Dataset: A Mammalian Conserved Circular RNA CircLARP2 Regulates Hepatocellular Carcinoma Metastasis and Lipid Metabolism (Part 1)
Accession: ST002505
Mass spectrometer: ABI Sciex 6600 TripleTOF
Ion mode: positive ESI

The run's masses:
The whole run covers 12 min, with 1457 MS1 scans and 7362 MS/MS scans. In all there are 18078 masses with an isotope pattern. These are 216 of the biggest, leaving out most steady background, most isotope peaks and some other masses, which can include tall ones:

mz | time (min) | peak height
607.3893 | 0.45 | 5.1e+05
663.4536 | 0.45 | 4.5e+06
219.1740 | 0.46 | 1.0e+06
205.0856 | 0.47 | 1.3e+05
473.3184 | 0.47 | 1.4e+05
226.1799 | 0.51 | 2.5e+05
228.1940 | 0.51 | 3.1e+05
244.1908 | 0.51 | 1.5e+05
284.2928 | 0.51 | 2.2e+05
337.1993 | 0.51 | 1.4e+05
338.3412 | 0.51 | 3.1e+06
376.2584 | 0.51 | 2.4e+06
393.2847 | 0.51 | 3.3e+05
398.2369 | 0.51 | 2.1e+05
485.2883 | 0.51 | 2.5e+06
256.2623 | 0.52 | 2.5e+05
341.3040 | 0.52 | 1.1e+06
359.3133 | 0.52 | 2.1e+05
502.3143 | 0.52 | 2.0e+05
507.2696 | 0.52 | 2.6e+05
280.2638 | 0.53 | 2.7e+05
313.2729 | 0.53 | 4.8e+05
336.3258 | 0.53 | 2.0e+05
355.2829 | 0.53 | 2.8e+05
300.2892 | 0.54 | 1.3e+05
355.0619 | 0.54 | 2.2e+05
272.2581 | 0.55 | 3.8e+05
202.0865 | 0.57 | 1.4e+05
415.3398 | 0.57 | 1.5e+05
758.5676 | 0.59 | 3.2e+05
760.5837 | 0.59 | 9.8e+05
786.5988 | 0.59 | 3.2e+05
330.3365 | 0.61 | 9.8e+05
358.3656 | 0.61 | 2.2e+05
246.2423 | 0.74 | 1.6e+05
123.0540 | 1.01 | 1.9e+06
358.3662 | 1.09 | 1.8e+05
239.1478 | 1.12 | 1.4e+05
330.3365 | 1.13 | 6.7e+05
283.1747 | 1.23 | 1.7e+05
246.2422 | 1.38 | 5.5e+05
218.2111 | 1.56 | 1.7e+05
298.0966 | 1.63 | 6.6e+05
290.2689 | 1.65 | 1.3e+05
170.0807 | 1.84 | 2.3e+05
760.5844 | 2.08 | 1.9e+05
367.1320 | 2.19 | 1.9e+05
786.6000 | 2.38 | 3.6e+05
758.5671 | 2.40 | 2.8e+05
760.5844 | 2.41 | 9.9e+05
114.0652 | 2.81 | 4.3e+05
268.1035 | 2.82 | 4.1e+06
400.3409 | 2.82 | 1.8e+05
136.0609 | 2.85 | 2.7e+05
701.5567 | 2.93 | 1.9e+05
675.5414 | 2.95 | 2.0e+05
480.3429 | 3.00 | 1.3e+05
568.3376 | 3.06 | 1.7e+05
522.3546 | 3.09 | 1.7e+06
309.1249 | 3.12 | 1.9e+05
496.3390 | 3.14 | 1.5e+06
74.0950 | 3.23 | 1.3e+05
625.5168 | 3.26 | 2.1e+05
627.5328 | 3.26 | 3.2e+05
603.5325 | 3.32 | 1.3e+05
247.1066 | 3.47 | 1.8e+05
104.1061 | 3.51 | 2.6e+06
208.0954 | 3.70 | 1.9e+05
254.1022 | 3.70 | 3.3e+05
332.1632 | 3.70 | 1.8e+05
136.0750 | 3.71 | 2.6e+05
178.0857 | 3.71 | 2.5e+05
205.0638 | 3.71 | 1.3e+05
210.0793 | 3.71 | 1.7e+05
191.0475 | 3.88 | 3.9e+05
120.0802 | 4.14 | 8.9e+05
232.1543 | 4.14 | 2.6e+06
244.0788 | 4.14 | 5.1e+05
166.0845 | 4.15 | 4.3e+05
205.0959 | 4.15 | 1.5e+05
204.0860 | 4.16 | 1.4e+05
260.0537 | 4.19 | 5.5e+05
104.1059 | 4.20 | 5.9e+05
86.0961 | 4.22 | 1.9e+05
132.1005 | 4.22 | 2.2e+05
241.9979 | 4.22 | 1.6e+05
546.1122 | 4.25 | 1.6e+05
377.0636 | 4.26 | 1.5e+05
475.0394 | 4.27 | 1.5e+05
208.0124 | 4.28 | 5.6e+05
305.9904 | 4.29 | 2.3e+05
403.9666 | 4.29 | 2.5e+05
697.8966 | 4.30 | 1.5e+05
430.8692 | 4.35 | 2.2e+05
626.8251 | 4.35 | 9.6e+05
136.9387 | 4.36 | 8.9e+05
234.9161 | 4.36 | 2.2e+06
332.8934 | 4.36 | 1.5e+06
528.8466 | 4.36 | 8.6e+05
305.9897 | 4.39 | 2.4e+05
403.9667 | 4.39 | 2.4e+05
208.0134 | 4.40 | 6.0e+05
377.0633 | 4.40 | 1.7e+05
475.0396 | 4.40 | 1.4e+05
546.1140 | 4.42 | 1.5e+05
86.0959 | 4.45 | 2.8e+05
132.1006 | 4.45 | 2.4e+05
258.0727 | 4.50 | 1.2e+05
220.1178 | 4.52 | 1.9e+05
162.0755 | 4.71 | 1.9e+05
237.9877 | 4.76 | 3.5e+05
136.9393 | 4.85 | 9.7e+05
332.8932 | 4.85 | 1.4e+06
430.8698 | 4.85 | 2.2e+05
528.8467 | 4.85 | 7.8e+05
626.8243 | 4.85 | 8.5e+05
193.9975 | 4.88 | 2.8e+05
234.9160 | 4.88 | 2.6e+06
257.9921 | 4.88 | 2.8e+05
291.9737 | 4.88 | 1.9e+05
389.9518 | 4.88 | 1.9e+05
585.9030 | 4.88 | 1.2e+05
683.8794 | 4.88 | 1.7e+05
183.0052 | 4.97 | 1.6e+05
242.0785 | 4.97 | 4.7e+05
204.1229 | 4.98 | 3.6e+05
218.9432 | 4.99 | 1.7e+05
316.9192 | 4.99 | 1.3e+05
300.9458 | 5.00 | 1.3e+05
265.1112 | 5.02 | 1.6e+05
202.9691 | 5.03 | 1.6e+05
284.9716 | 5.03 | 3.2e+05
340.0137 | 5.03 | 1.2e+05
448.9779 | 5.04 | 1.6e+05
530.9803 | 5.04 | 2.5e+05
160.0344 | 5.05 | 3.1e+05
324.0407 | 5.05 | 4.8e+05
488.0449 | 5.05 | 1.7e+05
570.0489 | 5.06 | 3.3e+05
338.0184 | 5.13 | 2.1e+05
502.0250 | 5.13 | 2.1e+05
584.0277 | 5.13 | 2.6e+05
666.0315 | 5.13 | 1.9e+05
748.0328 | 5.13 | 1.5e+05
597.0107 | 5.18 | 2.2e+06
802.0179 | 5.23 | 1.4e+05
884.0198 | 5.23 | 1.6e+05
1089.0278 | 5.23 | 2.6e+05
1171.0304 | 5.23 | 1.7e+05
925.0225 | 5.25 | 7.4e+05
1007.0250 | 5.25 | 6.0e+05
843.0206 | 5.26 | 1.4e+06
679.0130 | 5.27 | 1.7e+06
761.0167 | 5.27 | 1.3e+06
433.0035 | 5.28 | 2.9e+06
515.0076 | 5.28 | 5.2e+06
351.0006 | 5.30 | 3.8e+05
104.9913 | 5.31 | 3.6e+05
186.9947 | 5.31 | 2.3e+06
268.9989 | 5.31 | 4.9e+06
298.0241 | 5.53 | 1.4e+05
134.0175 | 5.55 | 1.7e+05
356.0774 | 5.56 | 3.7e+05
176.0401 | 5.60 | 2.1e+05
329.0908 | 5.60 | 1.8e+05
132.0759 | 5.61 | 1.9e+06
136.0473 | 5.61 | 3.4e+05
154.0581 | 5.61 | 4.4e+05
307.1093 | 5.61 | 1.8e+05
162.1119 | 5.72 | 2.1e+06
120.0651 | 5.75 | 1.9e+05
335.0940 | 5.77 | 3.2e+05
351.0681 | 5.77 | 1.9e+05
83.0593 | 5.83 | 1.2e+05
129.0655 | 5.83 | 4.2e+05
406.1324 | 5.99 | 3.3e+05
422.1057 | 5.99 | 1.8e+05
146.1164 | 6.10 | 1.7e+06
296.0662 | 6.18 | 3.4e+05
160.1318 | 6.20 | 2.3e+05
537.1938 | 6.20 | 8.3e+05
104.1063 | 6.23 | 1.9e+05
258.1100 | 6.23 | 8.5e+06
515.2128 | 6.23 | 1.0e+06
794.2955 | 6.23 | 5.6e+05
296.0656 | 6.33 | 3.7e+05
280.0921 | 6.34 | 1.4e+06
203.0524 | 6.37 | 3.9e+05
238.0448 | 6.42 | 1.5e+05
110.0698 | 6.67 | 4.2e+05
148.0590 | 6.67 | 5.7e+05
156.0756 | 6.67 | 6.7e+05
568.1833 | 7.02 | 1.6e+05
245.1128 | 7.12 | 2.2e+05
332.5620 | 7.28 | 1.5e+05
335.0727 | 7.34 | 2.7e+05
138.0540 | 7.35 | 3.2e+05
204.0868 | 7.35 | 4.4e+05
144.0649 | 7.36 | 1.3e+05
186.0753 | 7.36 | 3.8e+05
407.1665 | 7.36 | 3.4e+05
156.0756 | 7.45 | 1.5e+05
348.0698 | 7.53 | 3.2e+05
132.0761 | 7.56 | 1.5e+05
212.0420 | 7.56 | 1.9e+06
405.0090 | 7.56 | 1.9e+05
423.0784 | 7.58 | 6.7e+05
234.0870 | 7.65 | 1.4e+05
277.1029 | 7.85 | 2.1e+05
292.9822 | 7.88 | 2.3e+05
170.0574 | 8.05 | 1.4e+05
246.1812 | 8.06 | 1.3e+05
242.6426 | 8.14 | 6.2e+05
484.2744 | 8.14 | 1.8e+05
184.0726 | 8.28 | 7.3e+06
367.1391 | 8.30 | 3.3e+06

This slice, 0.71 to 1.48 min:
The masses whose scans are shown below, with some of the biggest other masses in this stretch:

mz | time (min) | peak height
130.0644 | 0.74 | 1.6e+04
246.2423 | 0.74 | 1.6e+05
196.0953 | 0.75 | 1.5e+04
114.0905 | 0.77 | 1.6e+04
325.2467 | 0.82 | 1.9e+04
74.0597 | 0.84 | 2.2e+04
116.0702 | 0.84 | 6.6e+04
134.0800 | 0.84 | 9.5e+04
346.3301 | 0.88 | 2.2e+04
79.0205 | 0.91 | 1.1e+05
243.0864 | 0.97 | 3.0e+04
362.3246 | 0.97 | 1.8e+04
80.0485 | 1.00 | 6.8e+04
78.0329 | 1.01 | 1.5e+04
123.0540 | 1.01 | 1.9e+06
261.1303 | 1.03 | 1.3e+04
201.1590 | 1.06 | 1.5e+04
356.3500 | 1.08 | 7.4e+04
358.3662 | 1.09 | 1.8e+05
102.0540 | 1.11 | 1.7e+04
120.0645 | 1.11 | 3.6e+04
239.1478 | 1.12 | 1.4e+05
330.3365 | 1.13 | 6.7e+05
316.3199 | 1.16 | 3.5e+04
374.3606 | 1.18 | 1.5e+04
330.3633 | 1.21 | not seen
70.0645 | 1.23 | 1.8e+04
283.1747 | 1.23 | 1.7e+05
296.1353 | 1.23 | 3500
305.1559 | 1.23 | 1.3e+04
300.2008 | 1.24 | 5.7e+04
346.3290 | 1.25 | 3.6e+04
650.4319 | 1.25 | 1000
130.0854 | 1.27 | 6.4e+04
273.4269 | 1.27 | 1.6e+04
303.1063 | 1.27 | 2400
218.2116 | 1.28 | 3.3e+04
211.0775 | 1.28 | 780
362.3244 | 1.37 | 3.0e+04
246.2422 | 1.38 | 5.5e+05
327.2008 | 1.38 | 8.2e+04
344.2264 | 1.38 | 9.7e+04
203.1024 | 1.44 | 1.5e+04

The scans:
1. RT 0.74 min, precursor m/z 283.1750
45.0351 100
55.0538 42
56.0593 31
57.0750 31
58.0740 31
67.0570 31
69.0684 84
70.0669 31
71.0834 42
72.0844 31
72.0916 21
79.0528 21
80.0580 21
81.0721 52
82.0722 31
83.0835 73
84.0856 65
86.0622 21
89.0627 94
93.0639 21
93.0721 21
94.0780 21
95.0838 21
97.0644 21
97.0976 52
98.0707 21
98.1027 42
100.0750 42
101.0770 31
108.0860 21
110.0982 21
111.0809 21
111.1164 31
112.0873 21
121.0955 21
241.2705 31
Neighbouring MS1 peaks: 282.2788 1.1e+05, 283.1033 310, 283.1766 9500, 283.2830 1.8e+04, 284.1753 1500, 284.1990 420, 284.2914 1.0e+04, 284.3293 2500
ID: Small ions: 121.0955 C4H13N2O2+, 111.1164 C8H15+, 69.0684 C5H9+, 55.0538 C4H7+. No confident formula. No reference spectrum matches. The spectrum may be mixed.

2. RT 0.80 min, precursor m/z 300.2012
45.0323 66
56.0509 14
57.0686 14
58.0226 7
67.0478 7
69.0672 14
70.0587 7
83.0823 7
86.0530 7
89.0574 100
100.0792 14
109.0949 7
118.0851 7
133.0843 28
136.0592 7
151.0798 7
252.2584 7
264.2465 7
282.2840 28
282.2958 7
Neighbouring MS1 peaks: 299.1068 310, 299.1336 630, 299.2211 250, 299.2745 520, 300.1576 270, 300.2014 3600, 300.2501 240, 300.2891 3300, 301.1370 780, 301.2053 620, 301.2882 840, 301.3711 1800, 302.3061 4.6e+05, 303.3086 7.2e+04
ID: Ion formula probably C12H30NO7+. A better scan would help confirm this. The spectrum may be mixed.

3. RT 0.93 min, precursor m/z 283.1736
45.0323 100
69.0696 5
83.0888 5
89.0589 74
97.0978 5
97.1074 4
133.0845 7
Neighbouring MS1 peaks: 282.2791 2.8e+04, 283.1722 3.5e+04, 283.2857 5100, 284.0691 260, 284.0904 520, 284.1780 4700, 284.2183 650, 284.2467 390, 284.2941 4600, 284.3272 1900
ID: Appears at about the same time as scan 2, and together they fit one molecule, C12H26O7, as [M+NH4]+ there and [M+H]+ here. [M+H]+ of C12H26O7; best candidate, uncertain: Hexaethylene glycol, OCCOCCOCCOCCOCCOCCO.
Candidates for C12H26O7 [M+H]+, with the chance of each:
- Hexaethylene glycol, OCCOCCOCCOCCOCCOCCO (0.70)
- something else (0.30)
Assigned peaks:
- m/z 133.0845 C6H13O3+
- m/z 89.0589 C4H9O2+
- m/z 69.0696 C5H9+
- m/z 45.0323 C2H5O+

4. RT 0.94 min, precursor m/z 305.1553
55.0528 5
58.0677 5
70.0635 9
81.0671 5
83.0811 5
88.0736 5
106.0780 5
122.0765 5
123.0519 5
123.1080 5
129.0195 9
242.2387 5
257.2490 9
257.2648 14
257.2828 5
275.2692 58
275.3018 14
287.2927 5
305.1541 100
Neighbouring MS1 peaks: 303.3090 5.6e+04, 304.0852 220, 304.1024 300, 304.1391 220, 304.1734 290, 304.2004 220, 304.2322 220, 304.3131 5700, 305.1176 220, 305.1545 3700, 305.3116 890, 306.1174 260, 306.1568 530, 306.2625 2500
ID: Elutes with scan 3, and together they fit one molecule, C12H26O7, as [M+H]+ there and [M+Na]+ here. From this scan alone: Small ions: 70.0635 C4H8N+, 55.0528 C4H7+. Possible markers: 70.0635 (proline immonium). No confident formula. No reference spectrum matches.

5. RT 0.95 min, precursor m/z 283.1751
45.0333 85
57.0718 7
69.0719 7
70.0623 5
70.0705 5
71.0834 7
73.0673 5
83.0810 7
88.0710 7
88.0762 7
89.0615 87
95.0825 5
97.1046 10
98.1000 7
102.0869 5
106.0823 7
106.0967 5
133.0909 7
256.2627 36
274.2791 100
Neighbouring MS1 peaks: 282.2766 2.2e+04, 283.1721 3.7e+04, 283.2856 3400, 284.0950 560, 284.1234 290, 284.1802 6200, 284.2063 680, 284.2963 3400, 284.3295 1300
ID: Appears at about the same time as scan 2, and the two masses fit one molecule, C12H26O7, as [M+NH4]+ there and [M+H]+ here. The ion is then C12H27O7+.

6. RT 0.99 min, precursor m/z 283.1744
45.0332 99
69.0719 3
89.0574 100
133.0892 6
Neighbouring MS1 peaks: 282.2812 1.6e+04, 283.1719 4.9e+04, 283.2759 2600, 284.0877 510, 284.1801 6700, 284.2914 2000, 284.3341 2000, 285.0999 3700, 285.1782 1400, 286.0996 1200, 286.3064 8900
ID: Comes out with scan 2, and the two masses fit one molecule, C12H26O7, as [M+NH4]+ there and [M+H]+ here. So this ion is probably C12H27O7+.

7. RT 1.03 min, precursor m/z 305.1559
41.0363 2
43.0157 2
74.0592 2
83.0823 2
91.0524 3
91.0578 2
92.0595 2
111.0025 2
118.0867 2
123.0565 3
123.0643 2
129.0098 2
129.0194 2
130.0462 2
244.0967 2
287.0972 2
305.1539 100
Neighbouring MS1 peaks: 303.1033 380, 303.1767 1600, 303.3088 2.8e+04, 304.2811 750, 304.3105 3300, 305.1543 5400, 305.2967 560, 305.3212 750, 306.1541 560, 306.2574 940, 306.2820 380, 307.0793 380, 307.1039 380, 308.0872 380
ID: Comes out with scan 3, and the two masses fit one molecule, C12H26O7, as [M+H]+ there and [M+Na]+ here. That would make the ion C12H26NaO7+.

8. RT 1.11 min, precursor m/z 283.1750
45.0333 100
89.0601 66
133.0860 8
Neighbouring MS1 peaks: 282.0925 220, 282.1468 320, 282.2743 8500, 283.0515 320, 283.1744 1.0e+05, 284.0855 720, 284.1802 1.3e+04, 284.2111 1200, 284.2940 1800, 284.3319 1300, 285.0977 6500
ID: This mass peaks at the same time as that of scan 2, and the two masses fit one molecule, C12H26O7, as [M+NH4]+ there and [M+H]+ here. Hexaethylene glycol, OCCOCCOCCOCCOCCOCCO; C12H26O7, [M+H]+. No standard was run.
Candidates for C12H26O7 [M+H]+, with the chance of each:
- Hexaethylene glycol, OCCOCCOCCOCCOCCOCCO (0.96)
- something else (0.04)
Assigned peaks:
- m/z 133.0860 C6H13O3+ (piece *CCOCCOCCO)
- m/z 89.0601 C4H9O2+ (piece *CCOCCO)
- m/z 45.0333 C2H5O+

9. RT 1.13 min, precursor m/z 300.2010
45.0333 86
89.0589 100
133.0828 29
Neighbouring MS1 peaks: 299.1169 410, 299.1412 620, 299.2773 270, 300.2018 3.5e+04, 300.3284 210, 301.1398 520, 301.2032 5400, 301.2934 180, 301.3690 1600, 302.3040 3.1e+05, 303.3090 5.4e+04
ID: Elutes with scan 8, and the two masses fit one molecule, C12H26O7, as [M+H]+ there and [M+NH4]+ here. Hexaethylene glycol, OCCOCCOCCOCCOCCOCCO; C12H26O7, [M+NH4]+. No standard was run.
Candidates for C12H26O7 [M+NH4]+, with the chance of each:
- Hexaethylene glycol, OCCOCCOCCOCCOCCOCCO (0.91)
- something else (0.09)
Assigned peaks:
- m/z 89.0589 C4H9O2+ (piece *CCOCCO)
- m/z 45.0333 C2H5O+

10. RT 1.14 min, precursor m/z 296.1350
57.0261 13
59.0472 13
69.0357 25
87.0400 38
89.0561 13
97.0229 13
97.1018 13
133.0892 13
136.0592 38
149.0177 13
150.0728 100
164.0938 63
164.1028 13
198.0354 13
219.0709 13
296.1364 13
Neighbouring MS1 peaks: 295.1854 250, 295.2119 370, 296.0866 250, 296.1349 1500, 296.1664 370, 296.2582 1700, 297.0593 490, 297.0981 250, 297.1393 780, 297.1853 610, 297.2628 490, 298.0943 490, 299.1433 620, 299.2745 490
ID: Precursor loses C5H8O4 to 164.0938. Small ions: 97.1018 C7H13+. No confident formula. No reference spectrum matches. The spectrum may be mixed.

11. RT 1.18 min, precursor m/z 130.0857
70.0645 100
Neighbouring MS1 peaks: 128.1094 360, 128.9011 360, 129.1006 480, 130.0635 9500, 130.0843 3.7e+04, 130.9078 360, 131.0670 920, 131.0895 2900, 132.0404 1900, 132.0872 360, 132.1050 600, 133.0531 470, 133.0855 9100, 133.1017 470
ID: Ion formula probably C6H12NO2+.
Candidates for C6H11NO2 [M+H]+, with the chance of each:
- O=C(O)CC1CCCN1 (0.09)
- Methyl D-prolinate, COC(=O)C1CCCN1 (0.06)
- something else (0.85)
Assigned peaks:
- m/z 70.0645 C4H8N+ (loss of C2H4O2)

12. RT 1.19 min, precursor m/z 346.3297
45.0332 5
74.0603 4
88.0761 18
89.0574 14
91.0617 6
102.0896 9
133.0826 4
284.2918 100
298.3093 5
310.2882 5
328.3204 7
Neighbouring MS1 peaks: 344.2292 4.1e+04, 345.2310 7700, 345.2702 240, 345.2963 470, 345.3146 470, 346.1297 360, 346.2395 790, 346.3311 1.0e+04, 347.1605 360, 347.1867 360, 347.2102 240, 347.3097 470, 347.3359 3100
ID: Formula candidates: C20H44NO3+, score 0.70. Assuming C20H44NO3+: fragments: 328.3204 C20H42NO2+, 298.3093 C19H40NO+, 284.2918 C18H38NO+, 88.0761 C4H10NO+, 45.0332 C2H5O+. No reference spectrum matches.

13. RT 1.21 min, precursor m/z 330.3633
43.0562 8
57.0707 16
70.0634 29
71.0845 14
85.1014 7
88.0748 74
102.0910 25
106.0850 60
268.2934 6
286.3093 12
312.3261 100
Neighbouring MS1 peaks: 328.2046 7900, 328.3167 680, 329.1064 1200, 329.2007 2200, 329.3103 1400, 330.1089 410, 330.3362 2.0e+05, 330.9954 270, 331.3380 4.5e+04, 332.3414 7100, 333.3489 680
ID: Small ions: 106.0850 C4H12NO2+, 88.0748 C4H10NO+, 85.1014 C6H13+, 71.0845 C5H11+, 57.0707 C4H9+. No confident formula. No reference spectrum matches.

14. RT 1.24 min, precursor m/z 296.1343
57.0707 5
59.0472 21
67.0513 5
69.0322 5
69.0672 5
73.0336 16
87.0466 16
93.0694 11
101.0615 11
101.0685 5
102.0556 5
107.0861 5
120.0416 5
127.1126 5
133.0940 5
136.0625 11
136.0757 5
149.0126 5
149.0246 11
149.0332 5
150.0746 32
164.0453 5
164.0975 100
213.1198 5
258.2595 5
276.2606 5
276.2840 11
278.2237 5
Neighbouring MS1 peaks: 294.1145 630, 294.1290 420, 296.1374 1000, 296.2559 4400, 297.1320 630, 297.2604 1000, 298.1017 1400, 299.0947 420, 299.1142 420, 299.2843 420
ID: Ion formula probably C12H18N5O4+. Much of the strong signal is not assigned to this ion.

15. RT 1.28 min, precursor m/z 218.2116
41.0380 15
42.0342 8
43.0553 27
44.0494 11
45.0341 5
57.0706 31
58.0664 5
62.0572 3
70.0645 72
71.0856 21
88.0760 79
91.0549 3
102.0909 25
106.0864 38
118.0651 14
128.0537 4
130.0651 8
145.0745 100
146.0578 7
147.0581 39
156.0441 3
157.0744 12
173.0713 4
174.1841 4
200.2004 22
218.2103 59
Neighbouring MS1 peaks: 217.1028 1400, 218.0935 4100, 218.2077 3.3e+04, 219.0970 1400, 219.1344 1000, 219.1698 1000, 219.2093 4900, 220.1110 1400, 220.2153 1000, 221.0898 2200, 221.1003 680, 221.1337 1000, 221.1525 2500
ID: Ion C12H28NO2+, likely [M+H]+ of C12H27NO2; structure open. Likely class: Organonitrogen compounds.
Candidates, with the chance of each:
- 2-[2-hydroxyethyl(octyl)amino]ethanol, CCCCCCCCN(CCO)CCO as [M+H]+ (0.45)
- Dodecanoic acid, CCCCCCCCCCCC(=O)O as [M+NH4]+ (0.06)
- something else (0.49)
Assigned peaks:
- m/z 218.2103 C12H28NO2+ precursor
- m/z 200.2004 C12H26NO+ (loss of H2O)
- m/z 106.0864 C4H12NO2+
- m/z 102.0909 C5H12NO+
- m/z 88.0760 C4H10NO+
- m/z 71.0856 C5H11+
- m/z 70.0645 C4H8N+
- m/z 58.0664 C3H8N+
- m/z 57.0706 C4H9+
- m/z 45.0341 C2H5O+
- m/z 44.0494 C2H6N+
- m/z 43.0553 C3H7+
- m/z 42.0342 C2H4N+
- m/z 41.0380 C3H5+

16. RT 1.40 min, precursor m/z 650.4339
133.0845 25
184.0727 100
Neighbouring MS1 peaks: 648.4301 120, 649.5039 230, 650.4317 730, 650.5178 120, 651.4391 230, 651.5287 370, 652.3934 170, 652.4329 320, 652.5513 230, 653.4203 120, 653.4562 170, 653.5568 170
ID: Likely the lipid PC 25:1;O (C33H64NO9P, [M+H]+). A better scan would help confirm this.
Assigned peaks:
- m/z 184.0727 C5H15NO4P+

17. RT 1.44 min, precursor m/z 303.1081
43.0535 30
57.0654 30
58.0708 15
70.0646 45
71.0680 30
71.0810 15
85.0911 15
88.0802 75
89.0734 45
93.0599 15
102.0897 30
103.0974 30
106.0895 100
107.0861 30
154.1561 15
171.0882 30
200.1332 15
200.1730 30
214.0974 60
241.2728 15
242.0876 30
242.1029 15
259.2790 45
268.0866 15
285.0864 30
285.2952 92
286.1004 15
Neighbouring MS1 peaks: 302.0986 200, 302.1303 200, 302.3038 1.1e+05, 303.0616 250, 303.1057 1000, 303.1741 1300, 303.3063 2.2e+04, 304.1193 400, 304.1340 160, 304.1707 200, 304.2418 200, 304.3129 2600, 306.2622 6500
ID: Small ions: 107.0861 C8H11+, 103.0974 C3H11N4+, 70.0646 C4H8N+, 43.0535 C3H7+. Possible markers: 70.0646 (proline immonium). No confident formula. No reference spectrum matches. The spectrum may be mixed.

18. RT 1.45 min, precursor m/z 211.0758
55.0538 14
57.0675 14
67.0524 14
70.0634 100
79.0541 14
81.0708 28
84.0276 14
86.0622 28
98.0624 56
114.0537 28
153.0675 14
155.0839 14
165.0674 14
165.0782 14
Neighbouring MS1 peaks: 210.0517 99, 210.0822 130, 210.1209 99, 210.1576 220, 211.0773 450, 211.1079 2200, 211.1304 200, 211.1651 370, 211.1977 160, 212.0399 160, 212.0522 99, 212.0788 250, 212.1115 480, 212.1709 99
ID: Small ions: 81.0708 C6H9+, 55.0538 C4H7+. No confident formula. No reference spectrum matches. The spectrum may be mixed.

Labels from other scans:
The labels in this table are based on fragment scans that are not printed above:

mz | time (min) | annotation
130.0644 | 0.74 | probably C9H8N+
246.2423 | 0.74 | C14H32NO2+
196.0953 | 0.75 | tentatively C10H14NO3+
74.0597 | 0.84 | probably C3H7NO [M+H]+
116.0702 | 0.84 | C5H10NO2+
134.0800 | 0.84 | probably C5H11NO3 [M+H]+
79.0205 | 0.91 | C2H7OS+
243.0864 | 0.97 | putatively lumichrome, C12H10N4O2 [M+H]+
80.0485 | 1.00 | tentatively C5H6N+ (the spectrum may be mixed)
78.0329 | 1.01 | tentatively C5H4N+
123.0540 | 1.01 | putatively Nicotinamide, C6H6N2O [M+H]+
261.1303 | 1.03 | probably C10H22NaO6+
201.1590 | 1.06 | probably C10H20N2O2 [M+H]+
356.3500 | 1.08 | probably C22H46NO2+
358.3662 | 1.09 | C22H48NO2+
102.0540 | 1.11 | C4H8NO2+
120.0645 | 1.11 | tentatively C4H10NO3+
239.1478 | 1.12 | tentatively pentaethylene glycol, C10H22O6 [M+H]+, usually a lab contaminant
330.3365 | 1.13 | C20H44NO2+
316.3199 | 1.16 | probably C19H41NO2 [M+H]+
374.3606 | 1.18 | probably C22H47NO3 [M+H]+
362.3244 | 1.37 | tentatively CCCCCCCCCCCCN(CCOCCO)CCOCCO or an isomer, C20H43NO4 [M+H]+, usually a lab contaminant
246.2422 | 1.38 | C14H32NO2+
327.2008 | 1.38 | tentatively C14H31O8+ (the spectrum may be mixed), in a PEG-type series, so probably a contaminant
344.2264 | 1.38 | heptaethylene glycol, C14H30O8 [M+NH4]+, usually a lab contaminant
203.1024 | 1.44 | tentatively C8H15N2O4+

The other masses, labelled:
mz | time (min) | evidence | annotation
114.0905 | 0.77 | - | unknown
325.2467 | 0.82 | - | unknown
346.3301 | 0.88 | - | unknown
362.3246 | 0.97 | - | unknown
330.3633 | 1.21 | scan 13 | unknown
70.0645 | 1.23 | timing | probably an in-source fragment of the molecule that gives 130.0854 (tentatively C6H12NO2+)
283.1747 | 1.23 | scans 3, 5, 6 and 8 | Hexaethylene glycol, C12H26O7 [M+H]+, usually a lab contaminant
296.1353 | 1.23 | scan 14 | tentatively C12H18N5O4+ (the spectrum may be mixed)
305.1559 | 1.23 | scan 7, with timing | probably [M+Na]+ of the molecule that gives 283.1747 (Hexaethylene glycol), usually a lab contaminant
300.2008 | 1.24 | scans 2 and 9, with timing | probably [M+NH4]+ of the molecule that gives 283.1747 (Hexaethylene glycol), usually a lab contaminant
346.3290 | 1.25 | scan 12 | unknown
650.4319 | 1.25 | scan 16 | likely PC 25:1;O, C33H64NO9P [M+H]+
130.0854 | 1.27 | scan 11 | tentatively C6H12NO2+
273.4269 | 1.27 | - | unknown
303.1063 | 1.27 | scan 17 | unknown
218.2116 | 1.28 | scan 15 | probably C12H27NO2 [M+H]+
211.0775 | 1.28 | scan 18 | unknown

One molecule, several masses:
- At 1.23 min, 3 masses probably come from one molecule, Hexaethylene glycol (C12H26O7), usually a lab contaminant: 283.1747 [M+H]+, 305.1559 [M+Na]+ and 300.2008 [M+NH4]+.